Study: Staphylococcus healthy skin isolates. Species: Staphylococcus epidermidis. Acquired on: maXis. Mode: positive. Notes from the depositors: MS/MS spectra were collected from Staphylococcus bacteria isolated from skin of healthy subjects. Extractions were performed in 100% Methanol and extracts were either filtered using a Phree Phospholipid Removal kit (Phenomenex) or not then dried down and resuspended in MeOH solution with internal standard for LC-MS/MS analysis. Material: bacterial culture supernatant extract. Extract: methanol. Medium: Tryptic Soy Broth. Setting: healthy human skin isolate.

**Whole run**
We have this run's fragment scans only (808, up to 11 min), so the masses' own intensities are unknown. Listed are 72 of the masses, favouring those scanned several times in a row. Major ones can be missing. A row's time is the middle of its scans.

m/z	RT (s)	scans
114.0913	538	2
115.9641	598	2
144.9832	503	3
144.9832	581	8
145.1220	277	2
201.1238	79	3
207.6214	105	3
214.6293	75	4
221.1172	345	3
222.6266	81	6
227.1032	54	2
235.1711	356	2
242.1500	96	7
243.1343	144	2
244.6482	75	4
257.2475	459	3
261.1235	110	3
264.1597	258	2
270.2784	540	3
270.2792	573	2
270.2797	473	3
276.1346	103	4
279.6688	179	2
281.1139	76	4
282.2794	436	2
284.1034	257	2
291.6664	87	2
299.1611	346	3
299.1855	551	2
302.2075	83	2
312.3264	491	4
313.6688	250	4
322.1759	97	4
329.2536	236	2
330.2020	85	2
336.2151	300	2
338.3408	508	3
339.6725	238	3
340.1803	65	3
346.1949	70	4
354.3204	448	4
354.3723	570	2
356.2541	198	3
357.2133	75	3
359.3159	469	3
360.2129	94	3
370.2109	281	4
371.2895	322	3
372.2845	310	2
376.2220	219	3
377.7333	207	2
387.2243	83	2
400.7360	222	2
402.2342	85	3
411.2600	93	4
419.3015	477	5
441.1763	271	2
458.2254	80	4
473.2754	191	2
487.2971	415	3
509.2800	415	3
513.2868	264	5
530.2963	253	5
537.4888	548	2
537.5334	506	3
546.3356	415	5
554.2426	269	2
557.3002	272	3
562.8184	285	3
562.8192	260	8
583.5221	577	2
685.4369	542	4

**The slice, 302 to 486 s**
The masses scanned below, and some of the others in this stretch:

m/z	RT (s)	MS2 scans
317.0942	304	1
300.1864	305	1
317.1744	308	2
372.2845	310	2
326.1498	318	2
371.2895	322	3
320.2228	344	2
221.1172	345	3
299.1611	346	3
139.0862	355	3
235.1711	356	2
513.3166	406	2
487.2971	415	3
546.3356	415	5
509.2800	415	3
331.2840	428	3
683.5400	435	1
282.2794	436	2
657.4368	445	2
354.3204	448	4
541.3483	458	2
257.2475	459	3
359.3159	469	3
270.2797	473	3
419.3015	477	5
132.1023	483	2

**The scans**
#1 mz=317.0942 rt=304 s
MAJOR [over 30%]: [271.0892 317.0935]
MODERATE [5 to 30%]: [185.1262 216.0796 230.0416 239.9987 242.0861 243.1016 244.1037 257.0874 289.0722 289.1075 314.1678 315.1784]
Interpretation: Ion formula probably C19H13N2O3+. This scan alone may not settle the call.

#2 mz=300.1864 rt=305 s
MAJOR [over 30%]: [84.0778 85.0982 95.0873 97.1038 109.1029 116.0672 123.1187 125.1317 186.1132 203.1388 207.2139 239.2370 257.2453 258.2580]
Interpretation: Small ions: 125.1317 C9H17+, 109.1029 C8H13+, 95.0873 C7H11+.

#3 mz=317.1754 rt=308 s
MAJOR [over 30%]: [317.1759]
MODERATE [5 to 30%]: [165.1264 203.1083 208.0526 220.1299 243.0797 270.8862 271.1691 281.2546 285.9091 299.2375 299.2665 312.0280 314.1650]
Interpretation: Ion formula probably C17H26NaO4+. This ion alone may not settle the call.

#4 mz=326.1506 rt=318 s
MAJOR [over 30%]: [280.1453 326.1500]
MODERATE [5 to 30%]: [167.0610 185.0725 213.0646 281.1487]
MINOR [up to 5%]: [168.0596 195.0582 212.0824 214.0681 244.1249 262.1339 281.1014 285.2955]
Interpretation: Likely formula C18H19N3O3 ([M+H]+, ion C18H20N3O3+). Estimated probability 0.97.
Annotated peaks: 167.0610 C11H7N2+ loss of C7H13NO3 | 185.0725 C11H9N2O+ loss of C7H11NO2 | 212.0824 C12H10N3O+ loss of C6H10O2 | 213.0646 C12H9N2O2+ loss of C6H11NO | 262.1339 C17H16N3+ loss of CH2O2 + H2O | 280.1453 C17H18N3O+ loss of CH2O2 | 326.1500 C18H20N3O3+ (precursor)
Candidates for C18H19N3O3 [M+H]+, with the chance of each: CCC(C)C(NC(=O)c1cc2c(cn1)[nH]c1ccccc12)C(=O)O 0.12 | CCC(C)C(NC(=O)c1nccc2c1[nH]c1ccccc12)C(=O)O (in silico) 0.09 | CC(C)CC(NC(=O)c1cc2c(cn1)[nH]c1ccccc12)C(=O)O 0.05 | none of these 0.74

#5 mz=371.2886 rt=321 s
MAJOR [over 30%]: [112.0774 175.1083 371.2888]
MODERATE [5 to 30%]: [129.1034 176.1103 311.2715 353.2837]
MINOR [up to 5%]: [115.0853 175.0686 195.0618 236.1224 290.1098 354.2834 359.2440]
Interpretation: Likely formula C20H38N2O4 ([M+H]+, ion C20H39N2O4+). Estimated probability 0.96.
Annotated peaks: 112.0774 C6H10NO+ | 115.0853 C5H11N2O+ | 129.1034 C6H13N2O+ | 175.1083 C7H15N2O3+ loss of C13H24O | 311.2715 C18H35N2O2+ loss of C2H4O2 | 371.2888 C20H39N2O4+ (precursor)
Candidates for C20H38N2O4 [M+H]+, with the chance of each: CCCCCCCCCCCCC(=O)NC(CCCNC(C)=O)C(=O)O (in silico) 0.15 | CCCCCCCCCCCCC(=O)NCCCC(NC(C)=O)C(=O)O (in silico) 0.07 | none of these 0.78

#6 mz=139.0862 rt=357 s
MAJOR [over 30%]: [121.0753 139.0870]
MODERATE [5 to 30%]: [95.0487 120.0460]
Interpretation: Likely formula C7H10N2O ([M+H]+, ion C7H11N2O+). Estimated probability 0.90.
Annotated peaks: 95.0487 C6H7O+ loss of CH4N2 | 121.0753 C7H9N2+ loss of H2O | 139.0870 C7H11N2O+ (precursor)
Candidates for C7H10N2O [M+H]+, with the chance of each: (5-cyclopropyl-1H-imidazol-2-yl)methanol, OCc1ncc(C2CC2)[nH]1 0.37 | 2,3,3a,4-tetrahydro-1H-indazol-4-ol, OC1C=CC=C2NNCC21 0.10 | 5,6-diaminobicyclo[2.2.1]hepta-2,4-dien-1-ol, NC1=C2C=CC(O)(C2)C1N 0.08 | (3-amino-5-methyl-2-pyridinyl)methanol, Cc1cnc(CO)c(N)c1 0.06 | none of these 0.39

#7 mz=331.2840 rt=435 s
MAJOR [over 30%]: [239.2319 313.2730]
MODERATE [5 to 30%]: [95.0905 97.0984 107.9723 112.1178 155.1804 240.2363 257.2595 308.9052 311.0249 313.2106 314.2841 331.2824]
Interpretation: Likely formula C19H38O4 ([M+H]+, ion C19H39O4+). Estimated probability 0.93.
Annotated peaks: 155.1804 C11H23+ loss of C8H16O4 | 313.2730 C19H37O3+ loss of H2O | 331.2824 C19H39O4+ (precursor)

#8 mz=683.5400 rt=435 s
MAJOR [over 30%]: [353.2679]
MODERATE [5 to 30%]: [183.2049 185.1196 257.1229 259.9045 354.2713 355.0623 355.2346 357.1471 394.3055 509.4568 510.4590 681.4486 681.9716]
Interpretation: Ion formula C38H76NaO8+; adduct and structure open. Estimated probability 0.92.
Annotated peaks: 257.1229 C9H21O8+ | 355.2346 C16H35O8+

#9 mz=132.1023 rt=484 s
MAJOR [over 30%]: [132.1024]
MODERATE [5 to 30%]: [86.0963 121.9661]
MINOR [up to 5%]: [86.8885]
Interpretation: Likely formula C6H13NO2 ([M+H]+, ion C6H14NO2+). Estimated probability 0.95.
Annotated peaks: 86.0963 C5H12N+ loss of CH2O2 | 132.1024 C6H14NO2+ (precursor)
Candidates for C6H13NO2 [M+H]+, with the chance of each: Isoleucine, CCC(C)C(N)C(=O)O 0.30 | Leucine, CC(C)CC(N)C(=O)O 0.05 | none of these 0.65

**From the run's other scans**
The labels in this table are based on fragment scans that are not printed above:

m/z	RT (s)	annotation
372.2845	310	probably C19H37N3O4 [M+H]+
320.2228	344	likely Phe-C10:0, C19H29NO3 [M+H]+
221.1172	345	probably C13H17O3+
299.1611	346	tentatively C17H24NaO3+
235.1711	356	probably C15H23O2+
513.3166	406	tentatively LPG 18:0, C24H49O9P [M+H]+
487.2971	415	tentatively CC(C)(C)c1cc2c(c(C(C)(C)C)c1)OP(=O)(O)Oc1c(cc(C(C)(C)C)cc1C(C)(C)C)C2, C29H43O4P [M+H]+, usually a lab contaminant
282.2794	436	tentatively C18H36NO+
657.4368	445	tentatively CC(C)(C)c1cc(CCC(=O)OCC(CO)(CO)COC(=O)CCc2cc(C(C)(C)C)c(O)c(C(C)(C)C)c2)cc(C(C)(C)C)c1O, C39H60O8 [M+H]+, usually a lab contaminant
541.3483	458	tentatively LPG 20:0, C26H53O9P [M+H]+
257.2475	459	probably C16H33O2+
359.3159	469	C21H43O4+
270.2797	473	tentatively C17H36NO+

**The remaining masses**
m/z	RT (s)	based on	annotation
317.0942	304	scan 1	tentatively C19H13N2O3+
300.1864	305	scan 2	unknown
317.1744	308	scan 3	tentatively C17H26NaO4+
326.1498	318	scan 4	probably C18H19N3O3 [M+H]+
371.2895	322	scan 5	probably C20H38N2O4 [M+H]+
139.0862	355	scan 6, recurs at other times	probably C7H10N2O [M+H]+ (perhaps background, or a peak's tail)
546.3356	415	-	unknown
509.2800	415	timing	probably [M+Na]+ of the molecule that gives 487.2971 (C29H43O4P), usually a lab contaminant
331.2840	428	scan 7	probably C19H38O4 [M+H]+
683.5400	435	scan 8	C38H76NaO8+
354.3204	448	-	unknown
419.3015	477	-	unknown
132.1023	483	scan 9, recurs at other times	probably C6H13NO2 [M+H]+ (perhaps background, or a peak's tail)

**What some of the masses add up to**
- At 415 s, 2 masses probably come from one molecule, tentatively CC(C)(C)c1cc2c(c(C(C)(C)C)c1)OP(=O)(O)Oc1c(cc(C(C)(C)C)cc1C(C)(C)C)C2 (C29H43O4P), usually a lab contaminant: 487.2971 [M+H]+ and 509.2800 [M+Na]+.